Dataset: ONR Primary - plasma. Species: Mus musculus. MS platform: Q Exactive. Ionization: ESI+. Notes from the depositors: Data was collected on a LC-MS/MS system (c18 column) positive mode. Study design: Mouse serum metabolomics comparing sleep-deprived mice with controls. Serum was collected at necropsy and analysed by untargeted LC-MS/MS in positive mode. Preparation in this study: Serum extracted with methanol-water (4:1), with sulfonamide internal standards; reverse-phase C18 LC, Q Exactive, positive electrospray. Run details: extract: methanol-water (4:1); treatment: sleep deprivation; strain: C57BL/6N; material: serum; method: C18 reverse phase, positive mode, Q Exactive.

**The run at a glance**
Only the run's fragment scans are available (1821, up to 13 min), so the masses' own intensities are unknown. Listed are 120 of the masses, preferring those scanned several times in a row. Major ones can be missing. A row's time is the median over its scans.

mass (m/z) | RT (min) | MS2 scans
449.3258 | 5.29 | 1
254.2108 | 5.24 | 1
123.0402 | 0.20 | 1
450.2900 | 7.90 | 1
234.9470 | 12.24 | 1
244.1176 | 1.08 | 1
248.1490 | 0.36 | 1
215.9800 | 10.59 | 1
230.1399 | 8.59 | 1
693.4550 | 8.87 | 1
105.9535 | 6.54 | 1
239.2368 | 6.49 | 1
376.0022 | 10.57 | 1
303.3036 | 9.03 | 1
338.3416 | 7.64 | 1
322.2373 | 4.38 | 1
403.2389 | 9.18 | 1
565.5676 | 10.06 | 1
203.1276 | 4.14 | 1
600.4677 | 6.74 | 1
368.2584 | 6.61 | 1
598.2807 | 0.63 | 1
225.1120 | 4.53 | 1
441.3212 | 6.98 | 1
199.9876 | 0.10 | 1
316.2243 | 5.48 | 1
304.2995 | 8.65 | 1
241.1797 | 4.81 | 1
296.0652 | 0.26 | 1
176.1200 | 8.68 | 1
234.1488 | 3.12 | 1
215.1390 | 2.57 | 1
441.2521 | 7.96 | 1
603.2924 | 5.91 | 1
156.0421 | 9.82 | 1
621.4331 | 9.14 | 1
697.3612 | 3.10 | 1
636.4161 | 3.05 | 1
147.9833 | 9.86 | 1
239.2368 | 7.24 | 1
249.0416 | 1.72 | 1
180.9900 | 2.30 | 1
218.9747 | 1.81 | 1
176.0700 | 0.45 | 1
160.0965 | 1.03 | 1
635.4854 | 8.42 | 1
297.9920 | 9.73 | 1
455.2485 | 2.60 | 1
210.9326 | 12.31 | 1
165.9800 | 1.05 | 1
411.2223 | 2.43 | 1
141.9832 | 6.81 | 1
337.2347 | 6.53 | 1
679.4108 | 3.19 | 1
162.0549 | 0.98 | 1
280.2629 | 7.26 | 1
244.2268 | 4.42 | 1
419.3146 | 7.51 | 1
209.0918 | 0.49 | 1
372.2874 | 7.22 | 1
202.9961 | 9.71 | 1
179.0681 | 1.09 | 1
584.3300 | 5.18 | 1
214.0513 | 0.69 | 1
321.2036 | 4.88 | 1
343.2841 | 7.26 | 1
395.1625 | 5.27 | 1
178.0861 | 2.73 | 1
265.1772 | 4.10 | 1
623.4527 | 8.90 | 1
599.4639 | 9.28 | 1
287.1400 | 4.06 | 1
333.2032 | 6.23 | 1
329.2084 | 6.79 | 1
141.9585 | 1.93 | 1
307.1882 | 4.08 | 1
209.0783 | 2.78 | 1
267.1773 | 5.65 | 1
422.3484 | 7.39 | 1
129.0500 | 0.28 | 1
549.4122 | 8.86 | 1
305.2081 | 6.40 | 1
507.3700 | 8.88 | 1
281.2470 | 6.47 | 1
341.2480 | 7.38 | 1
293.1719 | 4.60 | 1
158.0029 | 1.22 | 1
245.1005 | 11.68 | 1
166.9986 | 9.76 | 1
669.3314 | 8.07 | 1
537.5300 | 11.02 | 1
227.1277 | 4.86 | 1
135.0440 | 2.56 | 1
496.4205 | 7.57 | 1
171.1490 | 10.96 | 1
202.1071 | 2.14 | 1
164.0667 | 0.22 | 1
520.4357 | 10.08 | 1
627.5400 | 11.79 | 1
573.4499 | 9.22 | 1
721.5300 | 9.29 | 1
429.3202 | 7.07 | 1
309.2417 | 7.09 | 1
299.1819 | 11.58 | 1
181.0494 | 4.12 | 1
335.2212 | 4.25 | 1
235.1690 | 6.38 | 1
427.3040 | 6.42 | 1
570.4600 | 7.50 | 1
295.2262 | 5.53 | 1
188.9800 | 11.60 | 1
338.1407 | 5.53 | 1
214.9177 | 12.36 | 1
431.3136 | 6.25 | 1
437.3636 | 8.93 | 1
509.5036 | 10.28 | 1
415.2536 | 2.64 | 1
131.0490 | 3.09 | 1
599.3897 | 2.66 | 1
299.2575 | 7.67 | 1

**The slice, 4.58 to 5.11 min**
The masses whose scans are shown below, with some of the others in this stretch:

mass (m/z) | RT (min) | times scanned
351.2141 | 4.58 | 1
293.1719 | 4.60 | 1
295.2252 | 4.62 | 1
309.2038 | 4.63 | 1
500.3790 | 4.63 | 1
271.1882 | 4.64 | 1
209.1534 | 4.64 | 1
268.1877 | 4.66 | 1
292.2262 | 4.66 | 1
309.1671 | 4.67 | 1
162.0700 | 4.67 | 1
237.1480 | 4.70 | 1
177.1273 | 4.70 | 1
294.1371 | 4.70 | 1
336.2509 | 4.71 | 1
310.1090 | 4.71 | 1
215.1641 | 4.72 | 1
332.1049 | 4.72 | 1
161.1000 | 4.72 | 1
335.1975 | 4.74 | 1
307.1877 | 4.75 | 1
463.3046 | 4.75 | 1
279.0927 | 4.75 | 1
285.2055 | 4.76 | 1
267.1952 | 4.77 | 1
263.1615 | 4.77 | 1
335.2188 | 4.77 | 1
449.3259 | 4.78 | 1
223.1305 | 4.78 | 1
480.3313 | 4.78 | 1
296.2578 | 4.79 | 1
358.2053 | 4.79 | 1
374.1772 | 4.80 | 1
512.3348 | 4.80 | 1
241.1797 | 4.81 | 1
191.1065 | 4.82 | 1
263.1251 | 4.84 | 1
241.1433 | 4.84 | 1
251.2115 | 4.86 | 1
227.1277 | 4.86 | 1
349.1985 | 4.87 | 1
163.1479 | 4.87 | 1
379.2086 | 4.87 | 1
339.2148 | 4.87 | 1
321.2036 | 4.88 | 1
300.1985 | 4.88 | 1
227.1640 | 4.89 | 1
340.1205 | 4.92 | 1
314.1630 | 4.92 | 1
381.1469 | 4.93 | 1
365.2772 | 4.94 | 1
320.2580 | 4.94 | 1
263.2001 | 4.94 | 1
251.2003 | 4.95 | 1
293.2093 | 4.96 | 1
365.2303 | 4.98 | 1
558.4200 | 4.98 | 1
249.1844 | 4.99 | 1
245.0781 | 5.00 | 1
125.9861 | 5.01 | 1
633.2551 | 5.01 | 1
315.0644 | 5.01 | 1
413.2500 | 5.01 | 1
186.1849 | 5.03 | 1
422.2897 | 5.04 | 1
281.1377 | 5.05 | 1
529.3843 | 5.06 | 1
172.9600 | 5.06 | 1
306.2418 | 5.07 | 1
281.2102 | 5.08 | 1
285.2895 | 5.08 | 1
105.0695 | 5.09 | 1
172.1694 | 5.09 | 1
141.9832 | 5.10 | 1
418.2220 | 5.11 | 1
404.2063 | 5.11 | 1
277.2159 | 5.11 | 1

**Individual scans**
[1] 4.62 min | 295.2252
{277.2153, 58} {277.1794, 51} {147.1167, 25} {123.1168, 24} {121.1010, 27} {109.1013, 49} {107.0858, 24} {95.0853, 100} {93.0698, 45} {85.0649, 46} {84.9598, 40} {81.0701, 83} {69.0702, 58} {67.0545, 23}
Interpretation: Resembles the [M+H]+ spectrum of FA 18:2;O (m/z 297.2424); the precursor differs by -H2. (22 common, 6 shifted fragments) Ion C18H31O3+, neutral C18H30O3. Treat the relationship as a lead only.
Peaks:
m/z 277.2153 C18H29O2+ (H2O lost)
m/z 147.1167 C11H15+
m/z 123.1168 C9H15+
m/z 121.1010 C9H13+
m/z 109.1013 C8H13+
m/z 107.0858 C8H11+
m/z 95.0853 C7H11+
m/z 93.0698 C7H9+
m/z 85.0649 C5H9O+
m/z 81.0701 C6H9+
m/z 69.0702 C5H9+
m/z 67.0545 C5H7+

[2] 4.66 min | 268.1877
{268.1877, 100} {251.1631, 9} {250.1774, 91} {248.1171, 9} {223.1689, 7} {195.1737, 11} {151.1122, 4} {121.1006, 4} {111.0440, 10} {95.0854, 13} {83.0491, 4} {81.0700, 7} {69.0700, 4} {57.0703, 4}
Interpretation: Losses from the precursor: H2O to 250.1774. Ranked ion formulas (unconfirmed): C13H27NNaO3+ 0.26. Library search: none.

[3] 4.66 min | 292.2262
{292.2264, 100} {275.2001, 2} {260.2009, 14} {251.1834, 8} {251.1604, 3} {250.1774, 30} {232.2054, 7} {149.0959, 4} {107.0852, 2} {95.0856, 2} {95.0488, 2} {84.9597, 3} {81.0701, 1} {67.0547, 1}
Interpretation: Best ion formula, uncertain: C18H30NO2+. A better scan would help confirm this.

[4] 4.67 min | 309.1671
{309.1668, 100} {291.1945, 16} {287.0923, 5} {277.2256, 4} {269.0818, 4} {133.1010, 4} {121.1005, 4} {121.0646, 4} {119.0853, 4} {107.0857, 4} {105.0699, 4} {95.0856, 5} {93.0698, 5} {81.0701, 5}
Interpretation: Best ion formula, uncertain: C15H26NaO5+. Another ion of the same compound would help confirm this. (p = 0.79).
Peaks:
m/z 309.1668 C15H26NaO5+ (precursor)
m/z 133.1010 C10H13+
m/z 121.1005 C9H13+
m/z 121.0646 C8H9O+
m/z 119.0853 C9H11+
m/z 107.0857 C8H11+
m/z 105.0699 C8H9+
m/z 95.0856 C7H11+
m/z 93.0698 C7H9+
m/z 81.0701 C6H9+

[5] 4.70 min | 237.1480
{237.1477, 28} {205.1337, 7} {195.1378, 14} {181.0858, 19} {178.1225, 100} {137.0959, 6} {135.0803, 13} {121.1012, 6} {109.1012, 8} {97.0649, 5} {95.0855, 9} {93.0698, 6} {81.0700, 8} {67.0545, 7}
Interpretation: The ion is C14H21O3+. Some main peaks are unassigned, so the spectrum may be mixed.

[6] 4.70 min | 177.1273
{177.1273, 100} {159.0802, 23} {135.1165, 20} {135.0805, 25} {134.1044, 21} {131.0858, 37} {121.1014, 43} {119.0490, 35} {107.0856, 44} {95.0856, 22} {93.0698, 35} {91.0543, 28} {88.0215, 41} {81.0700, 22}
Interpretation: The ion is C12H17O+. (p = 1.00).
Peaks:
m/z 177.1273 C12H17O+ (precursor)
m/z 135.1165 C10H15+ (C2H2O lost)
m/z 135.0805 C9H11O+ (C3H6 lost)
m/z 131.0858 C10H11+ (C2H6O lost)
m/z 121.1014 C9H13+ (C3H4O lost)
m/z 119.0490 C8H7O+ (C4H10 lost)
m/z 107.0856 C8H11+ (C4H6O lost)
m/z 95.0856 C7H11+ (C5H6O lost)
m/z 93.0698 C7H9+ (C5H8O lost)
m/z 91.0543 C7H7+ (C5H10O lost)
m/z 81.0700 C6H9+ (C6H8O lost)

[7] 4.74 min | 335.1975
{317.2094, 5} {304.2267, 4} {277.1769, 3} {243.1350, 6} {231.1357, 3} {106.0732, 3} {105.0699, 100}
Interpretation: Likely formula C19H22N6 ([M+H]+, ion C19H23N6+). (p = 0.97).
Peaks:
m/z 243.1350 C12H15N6+ (C7H8 lost)
m/z 105.0699 C8H9+
Candidates for C19H22N6 [M+H]+, with the chance of each:
2-N,4-N-bis(2-phenylethyl)-1,3,5-triazine-2,4,6-triamine, Nc1nc(NCCc2ccccc2)nc(NCCc2ccccc2)n1, p=5%
Cc1ccccc1CNc1nc(N)nc(NCc2ccccc2C)n1 (in silico), p=5%
Cc1ccc(CNc2nc(N)nc(NCc3ccc(C)cc3)n2)cc1 (in silico), p=3%
other, p=87%

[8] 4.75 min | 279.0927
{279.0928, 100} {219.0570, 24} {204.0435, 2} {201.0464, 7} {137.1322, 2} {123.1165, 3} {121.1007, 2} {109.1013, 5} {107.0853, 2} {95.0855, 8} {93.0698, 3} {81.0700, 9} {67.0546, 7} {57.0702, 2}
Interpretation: The ion is C18H16OP+.

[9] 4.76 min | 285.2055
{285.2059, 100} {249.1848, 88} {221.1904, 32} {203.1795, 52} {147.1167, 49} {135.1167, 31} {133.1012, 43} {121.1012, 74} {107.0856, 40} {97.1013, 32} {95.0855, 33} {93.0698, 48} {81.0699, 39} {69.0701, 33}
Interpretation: The ion is C16H29O4+. (p = 1.00).
Peaks:
m/z 285.2059 C16H29O4+ (precursor)
m/z 249.1848 C16H25O2+ (2 H2O lost)
m/z 221.1904 C15H25O+ (CH2O2 + H2O lost)
m/z 203.1795 C15H23+
m/z 147.1167 C11H15+
m/z 135.1167 C10H15+
m/z 133.1012 C10H13+
m/z 121.1012 C9H13+
m/z 107.0856 C8H11+
m/z 97.1013 C7H13+
m/z 95.0855 C7H11+
m/z 93.0698 C7H9+
m/z 81.0699 C6H9+
m/z 69.0701 C5H9+

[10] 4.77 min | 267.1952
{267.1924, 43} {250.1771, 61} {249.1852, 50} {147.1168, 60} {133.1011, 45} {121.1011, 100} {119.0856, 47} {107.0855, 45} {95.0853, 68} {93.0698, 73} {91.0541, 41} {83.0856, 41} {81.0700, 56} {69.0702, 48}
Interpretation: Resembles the [M+H-2H2O]+ spectrum of FA 18:2;O3 (m/z 293.2111); the precursor differs by -C2H2. (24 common, 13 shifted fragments) That gives C16H27O3+. The link is tentative.
Peaks:
m/z 267.1924 C16H27O3+ (precursor)
m/z 249.1852 C16H25O2+ (H2O lost)
m/z 147.1168 C11H15+
m/z 133.1011 C10H13+
m/z 121.1011 C9H13+
m/z 119.0856 C9H11+
m/z 107.0855 C8H11+
m/z 95.0853 C7H11+
m/z 93.0698 C7H9+
m/z 91.0541 C7H7+
m/z 83.0856 C6H11+
m/z 81.0700 C6H9+
m/z 69.0702 C5H9+

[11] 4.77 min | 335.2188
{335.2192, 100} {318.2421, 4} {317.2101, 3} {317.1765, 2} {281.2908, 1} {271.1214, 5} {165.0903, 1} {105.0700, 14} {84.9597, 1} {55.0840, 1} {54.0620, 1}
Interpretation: Likely formula C18H32O4 ([M+Na]+, ion C18H32NaO4+). (p = 0.92).
Peaks:
m/z 335.2192 C18H32NaO4+ (precursor)
m/z 165.0903 C10H13O2+
m/z 105.0700 C8H9+

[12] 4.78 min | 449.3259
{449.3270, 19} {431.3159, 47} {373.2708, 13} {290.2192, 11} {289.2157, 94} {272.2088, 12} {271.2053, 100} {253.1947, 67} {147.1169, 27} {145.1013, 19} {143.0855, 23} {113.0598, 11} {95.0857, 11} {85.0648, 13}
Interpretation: The ion is C27H45O5+. (p = 1.00).
Peaks:
m/z 449.3270 C27H45O5+ (precursor)
m/z 431.3159 C27H43O4+ (H2O lost)
m/z 289.2157 C19H29O2+
m/z 271.2053 C19H27O+
m/z 147.1169 C11H15+
m/z 145.1013 C11H13+
m/z 143.0855 C11H11+
m/z 113.0598 C6H9O2+
m/z 95.0857 C7H11+
m/z 85.0648 C5H9O+

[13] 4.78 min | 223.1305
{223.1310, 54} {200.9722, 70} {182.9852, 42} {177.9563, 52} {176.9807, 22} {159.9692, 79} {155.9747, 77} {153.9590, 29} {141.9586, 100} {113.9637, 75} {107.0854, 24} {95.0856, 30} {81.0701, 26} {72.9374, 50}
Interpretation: Small ions: 95.0856 C7H11+, 81.0701 C6H9+. No formula scored well. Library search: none.

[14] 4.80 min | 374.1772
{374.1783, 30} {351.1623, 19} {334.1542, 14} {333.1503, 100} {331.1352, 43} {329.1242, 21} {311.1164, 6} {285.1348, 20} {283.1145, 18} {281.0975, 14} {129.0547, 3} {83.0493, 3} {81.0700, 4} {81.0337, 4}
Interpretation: Reads as metal adduct ion. (p = 0.58)

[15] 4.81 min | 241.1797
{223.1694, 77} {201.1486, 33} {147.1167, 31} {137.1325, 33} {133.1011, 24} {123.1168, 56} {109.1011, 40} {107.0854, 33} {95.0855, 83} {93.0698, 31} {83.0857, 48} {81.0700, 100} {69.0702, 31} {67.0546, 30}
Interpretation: Level 3: related to FA 18:2;O, with -C4H8 (-56.0626 Da). 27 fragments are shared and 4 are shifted. Likely C14H24O3, observed as [M+H]+. Treat the relationship as a lead only.
Peaks:
m/z 223.1694 C14H23O2+ (H2O lost)
m/z 147.1167 C11H15+
m/z 137.1325 C10H17+
m/z 123.1168 C9H15+
m/z 109.1011 C8H13+
m/z 107.0854 C8H11+
m/z 95.0855 C7H11+
m/z 93.0698 C7H9+
m/z 83.0857 C6H11+
m/z 81.0700 C6H9+
m/z 69.0702 C5H9+
m/z 67.0546 C5H7+

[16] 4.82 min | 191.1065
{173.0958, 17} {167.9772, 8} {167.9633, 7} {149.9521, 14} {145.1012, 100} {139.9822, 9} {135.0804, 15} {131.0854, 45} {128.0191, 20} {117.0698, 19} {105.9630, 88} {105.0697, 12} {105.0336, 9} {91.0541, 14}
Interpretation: The ion is C12H15O2+. (p = 0.94).
Peaks:
m/z 173.0958 C12H13O+ (H2O lost)
m/z 145.1012 C11H13+ (CH2O2 lost)
m/z 135.0804 C9H11O+ (C3H4O lost)
m/z 131.0854 C10H11+ (C2H4O2 lost)
m/z 117.0698 C9H9+ (C3H6O2 lost)
m/z 105.0697 C8H9+ (C4H6O2 lost)
m/z 105.0336 C7H5O+ (C5H10O lost)
m/z 91.0541 C7H7+
Candidates for C12H14O2 [M+H]+, with the chance of each:
Butylphthalide, CCCCC1OC(=O)c2ccccc21, p=12%
other, p=88%

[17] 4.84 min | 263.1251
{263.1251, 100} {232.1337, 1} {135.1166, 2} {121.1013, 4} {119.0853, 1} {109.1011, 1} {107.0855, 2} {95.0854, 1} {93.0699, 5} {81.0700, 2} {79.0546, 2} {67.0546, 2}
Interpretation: The ion is C13H20NaO4+. Another ion of the same compound would help confirm this. (p = 0.97).
Peaks:
m/z 263.1251 C13H20NaO4+ (precursor)
m/z 135.1166 C10H15+
m/z 121.1013 C9H13+
m/z 119.0853 C9H11+
m/z 109.1011 C8H13+
m/z 107.0855 C8H11+
m/z 95.0854 C7H11+
m/z 93.0699 C7H9+
m/z 81.0700 C6H9+
m/z 79.0546 C6H7+
m/z 67.0546 C5H7+

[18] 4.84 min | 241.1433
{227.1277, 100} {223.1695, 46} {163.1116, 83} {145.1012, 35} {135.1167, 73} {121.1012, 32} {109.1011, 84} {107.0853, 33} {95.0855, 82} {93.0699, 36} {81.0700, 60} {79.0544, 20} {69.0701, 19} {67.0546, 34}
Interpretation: Likely formula C13H20O4 ([M+H]+, ion C13H21O4+). (p = 0.94).
Peaks:
m/z 227.1277 C12H19O4+ (CH2 lost)
m/z 163.1116 C11H15O+ (C2H6O3 lost)
m/z 145.1012 C11H13+
m/z 135.1167 C10H15+
m/z 121.1012 C9H13+
m/z 109.1011 C8H13+
m/z 107.0853 C8H11+
m/z 95.0855 C7H11+
m/z 93.0699 C7H9+
m/z 81.0700 C6H9+
m/z 79.0544 C6H7+
m/z 69.0701 C5H9+
m/z 67.0546 C5H7+

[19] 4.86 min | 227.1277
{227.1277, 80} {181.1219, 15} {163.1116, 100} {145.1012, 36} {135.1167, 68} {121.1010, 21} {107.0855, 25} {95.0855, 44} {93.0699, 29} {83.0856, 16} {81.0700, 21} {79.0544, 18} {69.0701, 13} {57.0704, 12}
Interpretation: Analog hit: Dodecanedioic acid | O=C(O)CCCCCCCCCCC(=O)O | [M+H]+ | delta -4.0313 | -H4. 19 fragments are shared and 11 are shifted. Formula C12H18O4, [M+H]+. The link is tentative.
Peaks:
m/z 227.1277 C12H19O4+ (precursor)
m/z 181.1219 C11H17O2+ (CH2O2 lost)
m/z 163.1116 C11H15O+ (CH2O2 + H2O lost)
m/z 145.1012 C11H13+
m/z 135.1167 C10H15+ (C2H4O4 lost)
m/z 121.1010 C9H13+
m/z 107.0855 C8H11+
m/z 95.0855 C7H11+
m/z 93.0699 C7H9+
m/z 83.0856 C6H11+
m/z 81.0700 C6H9+
m/z 79.0544 C6H7+
m/z 69.0701 C5H9+
m/z 57.0704 C4H9+

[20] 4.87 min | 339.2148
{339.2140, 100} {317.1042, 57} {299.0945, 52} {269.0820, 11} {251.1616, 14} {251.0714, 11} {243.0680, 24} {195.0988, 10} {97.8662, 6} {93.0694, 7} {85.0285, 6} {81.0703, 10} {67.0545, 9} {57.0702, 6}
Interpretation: Small ions: 93.0694 C7H9+, 85.0285 C4H5O2+, 81.0703 C6H9+, 67.0545 C5H7+, 57.0702 C4H9+. No formula scored well. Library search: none.

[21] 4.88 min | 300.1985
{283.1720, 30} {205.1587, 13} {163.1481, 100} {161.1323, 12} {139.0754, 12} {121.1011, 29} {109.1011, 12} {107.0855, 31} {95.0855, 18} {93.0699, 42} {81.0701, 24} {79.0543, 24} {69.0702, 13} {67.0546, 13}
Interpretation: The ion is C16H30NO2S+. (p = 0.93).
Peaks:
m/z 283.1720 C16H27O2S+ (NH3 lost)
m/z 205.1587 C14H21O+
m/z 163.1481 C12H19+
m/z 161.1323 C12H17+
m/z 139.0754 C8H11O2+
m/z 121.1011 C9H13+
m/z 109.1011 C8H13+
m/z 107.0855 C8H11+
m/z 95.0855 C7H11+
m/z 93.0699 C7H9+
m/z 81.0701 C6H9+
m/z 79.0543 C6H7+
m/z 69.0702 C5H9+
m/z 67.0546 C5H7+

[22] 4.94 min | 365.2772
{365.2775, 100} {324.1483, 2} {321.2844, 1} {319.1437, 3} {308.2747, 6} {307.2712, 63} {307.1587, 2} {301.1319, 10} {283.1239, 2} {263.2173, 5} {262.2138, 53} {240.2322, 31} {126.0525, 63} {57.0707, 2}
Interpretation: [M+Na]+ of C19H38N2O3: Lauramidopropyl betaine, CCCCCCCCCCCC(=O)NCCC[N+](C)(C)CC(=O)[O-], or an isomer much like it. (p = 0.93).
Peaks:
m/z 365.2775 C19H38N2NaO3+ (precursor)
m/z 307.2712 C17H36N2NaO+ (C2H2O2 lost)
m/z 262.2138 C15H29NNaO+
m/z 240.2322 C15H30NO+
m/z 126.0525 C4H9NNaO2+

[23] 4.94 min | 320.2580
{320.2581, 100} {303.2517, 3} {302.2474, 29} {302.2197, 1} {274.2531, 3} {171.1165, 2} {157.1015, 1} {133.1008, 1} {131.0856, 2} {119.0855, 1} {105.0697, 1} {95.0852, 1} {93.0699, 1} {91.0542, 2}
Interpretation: Likely formula C20H33NO2 ([M+H]+, ion C20H34NO2+). (p = 0.94).
Peaks:
m/z 320.2581 C20H34NO2+ (precursor)
m/z 302.2474 C20H32NO+ (H2O lost)
m/z 274.2531 C19H32N+ (CH2O2 lost)
m/z 171.1165 C13H15+
m/z 133.1008 C10H13+
m/z 131.0856 C10H11+
m/z 119.0855 C9H11+
m/z 105.0697 C8H9+
m/z 93.0699 C7H9+
m/z 91.0542 C7H7+

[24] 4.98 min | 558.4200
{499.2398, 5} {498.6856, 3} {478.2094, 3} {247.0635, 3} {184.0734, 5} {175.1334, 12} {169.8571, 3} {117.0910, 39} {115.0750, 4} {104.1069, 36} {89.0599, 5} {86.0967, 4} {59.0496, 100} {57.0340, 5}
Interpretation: The ion is C27H60NO10+. (p = 0.96).
Peaks:
m/z 175.1334 C9H19O3+
m/z 117.0910 C6H13O2+
m/z 115.0750 C6H11O2+
m/z 89.0599 C4H9O2+
m/z 59.0496 C3H7O+
m/z 57.0340 C3H5O+

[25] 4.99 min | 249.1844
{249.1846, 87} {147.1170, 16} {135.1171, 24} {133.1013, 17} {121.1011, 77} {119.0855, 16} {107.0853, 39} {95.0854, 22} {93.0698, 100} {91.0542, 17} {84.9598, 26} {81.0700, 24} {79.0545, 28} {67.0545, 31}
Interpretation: The ion is C16H25O2+. (p = 1.00).
Peaks:
m/z 249.1846 C16H25O2+ (precursor)
m/z 147.1170 C11H15+
m/z 135.1171 C10H15+
m/z 133.1013 C10H13+
m/z 121.1011 C9H13+
m/z 119.0855 C9H11+
m/z 107.0853 C8H11+
m/z 95.0854 C7H11+
m/z 93.0698 C7H9+
m/z 91.0542 C7H7+
m/z 81.0700 C6H9+
m/z 79.0545 C6H7+
m/z 67.0545 C5H7+

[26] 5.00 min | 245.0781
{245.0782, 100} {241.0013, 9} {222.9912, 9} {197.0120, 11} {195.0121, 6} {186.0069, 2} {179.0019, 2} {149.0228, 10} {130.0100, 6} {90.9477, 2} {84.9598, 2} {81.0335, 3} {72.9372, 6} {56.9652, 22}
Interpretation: Best ion formula, uncertain: C12H14NaO4+.

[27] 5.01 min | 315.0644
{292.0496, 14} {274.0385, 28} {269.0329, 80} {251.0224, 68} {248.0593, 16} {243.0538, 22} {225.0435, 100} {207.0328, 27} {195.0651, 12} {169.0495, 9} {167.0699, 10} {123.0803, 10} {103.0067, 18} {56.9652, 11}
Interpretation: Small ions: 169.0495 C8H9O4+, 123.0803 C8H11O+. No formula scored well. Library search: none.

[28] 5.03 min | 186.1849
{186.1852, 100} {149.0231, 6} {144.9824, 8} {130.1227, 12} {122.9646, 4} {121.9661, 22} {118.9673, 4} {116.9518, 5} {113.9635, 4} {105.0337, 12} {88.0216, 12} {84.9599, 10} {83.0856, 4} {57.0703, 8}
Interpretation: Best ion formula, uncertain: C11H24NO+.

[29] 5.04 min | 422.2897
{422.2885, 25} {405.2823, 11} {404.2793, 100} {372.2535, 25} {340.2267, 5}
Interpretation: Likely formula C24H39NO5 ([M+H]+, ion C24H40NO5+). (p = 0.99).
Peaks:
m/z 422.2885 C24H40NO5+ (precursor)
m/z 404.2793 C24H38NO4+ (H2O lost)
m/z 372.2535 C23H34NO3+
m/z 340.2267 C22H30NO2+

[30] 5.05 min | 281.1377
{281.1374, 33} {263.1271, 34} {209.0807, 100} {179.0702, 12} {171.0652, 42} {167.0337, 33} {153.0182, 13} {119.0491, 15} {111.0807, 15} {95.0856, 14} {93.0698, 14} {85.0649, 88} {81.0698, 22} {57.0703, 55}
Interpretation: The ion is C15H21O5+. (p = 1.00).
Peaks:
m/z 281.1374 C15H21O5+ (precursor)
m/z 263.1271 C15H19O4+ (H2O lost)
m/z 209.0807 C11H13O4+ (C4H8O lost)
m/z 179.0702 C10H11O3+
m/z 171.0652 C8H11O4+
m/z 167.0337 C8H7O4+
m/z 153.0182 C7H5O4+
m/z 119.0491 C8H7O+
m/z 111.0807 C7H11O+
m/z 95.0856 C7H11+
m/z 93.0698 C7H9+
m/z 85.0649 C5H9O+
m/z 81.0698 C6H9+
m/z 57.0703 C4H9+

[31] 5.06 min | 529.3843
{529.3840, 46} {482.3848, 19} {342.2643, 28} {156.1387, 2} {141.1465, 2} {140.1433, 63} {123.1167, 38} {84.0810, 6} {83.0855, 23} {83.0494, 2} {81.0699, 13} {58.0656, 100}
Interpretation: Likely formula C28H52N2O7 ([M+H]+, ion C28H53N2O7+). (p = 0.86).
Peaks:
m/z 529.3840 C28H53N2O7+ (precursor)
m/z 342.2643 C19H36NO4+
m/z 140.1433 C9H18N+
m/z 123.1167 C9H15+
m/z 84.0810 C5H10N+
m/z 83.0855 C6H11+
m/z 81.0699 C6H9+
m/z 58.0656 C3H8N+

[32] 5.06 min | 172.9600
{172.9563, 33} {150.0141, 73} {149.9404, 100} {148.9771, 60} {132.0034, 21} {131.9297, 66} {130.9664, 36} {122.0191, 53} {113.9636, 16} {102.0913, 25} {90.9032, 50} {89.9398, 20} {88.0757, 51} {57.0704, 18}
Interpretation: Reads as inorganic or metal-containing ion. (p = 0.80)

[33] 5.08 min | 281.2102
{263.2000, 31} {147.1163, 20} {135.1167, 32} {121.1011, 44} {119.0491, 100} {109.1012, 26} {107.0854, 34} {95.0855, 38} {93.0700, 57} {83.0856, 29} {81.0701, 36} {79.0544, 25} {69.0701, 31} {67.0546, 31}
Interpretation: Level 3: related to FA 18:3;O, with -CH2 (-14.0157 Da). 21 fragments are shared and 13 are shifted. Formula C17H28O3, [M+H]+. Suggests one CH2 fewer (demethylated form or lower homolog). The link is tentative.
Peaks:
m/z 263.2000 C17H27O2+ (H2O lost)
m/z 147.1163 C11H15+
m/z 135.1167 C10H15+
m/z 121.1011 C9H13+
m/z 109.1012 C8H13+
m/z 107.0854 C8H11+
m/z 95.0855 C7H11+
m/z 93.0700 C7H9+
m/z 83.0856 C6H11+
m/z 81.0701 C6H9+
m/z 79.0544 C6H7+
m/z 69.0701 C5H9+
m/z 67.0546 C5H7+

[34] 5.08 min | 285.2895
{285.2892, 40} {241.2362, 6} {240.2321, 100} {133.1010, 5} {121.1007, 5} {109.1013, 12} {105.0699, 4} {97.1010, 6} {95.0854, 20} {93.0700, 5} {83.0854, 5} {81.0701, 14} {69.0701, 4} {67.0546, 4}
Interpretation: [M+H]+ of C17H36N2O; probably N-[3-(Dimethylamino)propyl]dodecanamide, CCCCCCCCCCCC(=O)NCCCN(C)C or a near isomer. (p = 0.73).
Peaks:
m/z 285.2892 C17H37N2O+ (precursor)
m/z 240.2321 C15H30NO+ (C2H7N lost)
m/z 133.1010 C10H13+
m/z 121.1007 C9H13+
m/z 109.1013 C8H13+
m/z 97.1010 C7H13+
m/z 95.0854 C7H11+
m/z 93.0700 C7H9+
m/z 83.0854 C6H11+
m/z 81.0701 C6H9+
m/z 69.0701 C5H9+

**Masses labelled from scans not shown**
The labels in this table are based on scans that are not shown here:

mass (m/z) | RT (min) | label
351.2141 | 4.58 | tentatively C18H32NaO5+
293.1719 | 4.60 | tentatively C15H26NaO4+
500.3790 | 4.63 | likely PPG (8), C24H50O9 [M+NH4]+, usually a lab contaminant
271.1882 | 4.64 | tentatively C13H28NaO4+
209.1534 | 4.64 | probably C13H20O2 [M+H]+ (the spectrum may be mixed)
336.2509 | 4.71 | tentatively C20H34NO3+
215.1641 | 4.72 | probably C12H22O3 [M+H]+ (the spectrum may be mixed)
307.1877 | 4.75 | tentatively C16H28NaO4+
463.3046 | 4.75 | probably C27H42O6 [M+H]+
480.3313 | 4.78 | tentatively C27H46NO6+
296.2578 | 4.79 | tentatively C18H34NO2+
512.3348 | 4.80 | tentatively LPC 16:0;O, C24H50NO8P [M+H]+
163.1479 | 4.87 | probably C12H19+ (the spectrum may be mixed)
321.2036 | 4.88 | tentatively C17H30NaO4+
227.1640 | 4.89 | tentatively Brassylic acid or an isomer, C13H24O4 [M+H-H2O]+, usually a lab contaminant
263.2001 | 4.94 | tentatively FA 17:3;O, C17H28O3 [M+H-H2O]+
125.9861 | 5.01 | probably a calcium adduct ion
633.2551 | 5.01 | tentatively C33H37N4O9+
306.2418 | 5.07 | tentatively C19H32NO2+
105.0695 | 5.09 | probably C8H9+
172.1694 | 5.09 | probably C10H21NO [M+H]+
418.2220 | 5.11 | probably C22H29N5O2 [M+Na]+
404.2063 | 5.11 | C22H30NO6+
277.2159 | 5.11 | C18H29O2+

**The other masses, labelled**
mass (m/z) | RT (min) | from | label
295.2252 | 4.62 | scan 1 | probably C18H30O3 [M+H]+
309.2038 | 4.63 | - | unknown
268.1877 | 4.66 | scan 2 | unknown
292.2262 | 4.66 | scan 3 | tentatively C18H30NO2+
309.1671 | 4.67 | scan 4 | tentatively C15H26NaO5+
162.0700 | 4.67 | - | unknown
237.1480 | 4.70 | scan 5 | probably C14H21O3+ (the spectrum may be mixed)
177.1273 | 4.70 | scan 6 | C12H17O+
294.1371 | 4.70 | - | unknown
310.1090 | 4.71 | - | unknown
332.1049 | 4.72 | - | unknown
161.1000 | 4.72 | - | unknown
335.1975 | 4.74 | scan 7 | probably C19H22N6 [M+H]+
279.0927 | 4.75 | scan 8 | probably C18H16OP+
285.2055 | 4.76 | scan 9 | C16H29O4+
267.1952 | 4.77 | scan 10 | C16H27O3+
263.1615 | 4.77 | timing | probably [M+Na]+ of the molecule that gives 241.1797 (C14H24O3)
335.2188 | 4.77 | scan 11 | probably C18H32O4 [M+Na]+
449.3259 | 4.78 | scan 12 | C27H45O5+
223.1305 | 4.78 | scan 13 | unknown
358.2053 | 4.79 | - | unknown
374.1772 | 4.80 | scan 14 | probably a metal adduct ion
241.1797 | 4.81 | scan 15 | probably C14H24O3 [M+H]+
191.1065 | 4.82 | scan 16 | C12H15O2+
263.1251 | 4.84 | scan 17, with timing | probably [M+Na]+ of the molecule that gives 241.1433 (C13H20O4)
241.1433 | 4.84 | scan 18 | probably C13H20O4 [M+H]+
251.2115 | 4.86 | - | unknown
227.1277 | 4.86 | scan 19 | probably C12H18O4 [M+H]+
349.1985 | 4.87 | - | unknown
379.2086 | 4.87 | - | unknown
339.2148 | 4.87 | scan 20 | unknown
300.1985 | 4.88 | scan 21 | C16H30NO2S+
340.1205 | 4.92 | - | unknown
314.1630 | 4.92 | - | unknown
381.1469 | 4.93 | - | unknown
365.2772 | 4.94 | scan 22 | Lauramidopropyl betaine or an isomer, C19H38N2O3 [M+Na]+, usually a lab contaminant
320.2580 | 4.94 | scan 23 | probably C20H33NO2 [M+H]+
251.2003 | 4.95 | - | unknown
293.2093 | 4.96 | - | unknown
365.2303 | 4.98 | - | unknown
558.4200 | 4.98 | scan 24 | C27H60NO10+
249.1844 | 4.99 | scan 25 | C16H25O2+
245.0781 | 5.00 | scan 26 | tentatively C12H14NaO4+
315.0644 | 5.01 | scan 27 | unknown
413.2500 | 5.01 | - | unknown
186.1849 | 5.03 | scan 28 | tentatively C11H24NO+
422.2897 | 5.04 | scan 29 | probably C24H39NO5 [M+H]+
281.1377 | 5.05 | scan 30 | C15H21O5+
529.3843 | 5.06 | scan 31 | probably C28H52N2O7 [M+H]+
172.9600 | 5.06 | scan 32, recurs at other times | probably an inorganic or metal-containing ion (perhaps background, or a peak's tail)
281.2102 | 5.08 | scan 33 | probably C17H28O3 [M+H]+
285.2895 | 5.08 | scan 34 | likely N-[3-(Dimethylamino)propyl]dodecanamide or an isomer, C17H36N2O [M+H]+, usually a lab contaminant
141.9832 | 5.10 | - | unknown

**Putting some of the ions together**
- At 4.81 min, 2 masses probably come from one molecule, C14H24O3: 241.1797 [M+H]+ and 263.1615 [M+Na]+.
- At 4.84 min, 2 masses probably come from one molecule, C13H20O4: 241.1433 [M+H]+ and 263.1251 [M+Na]+.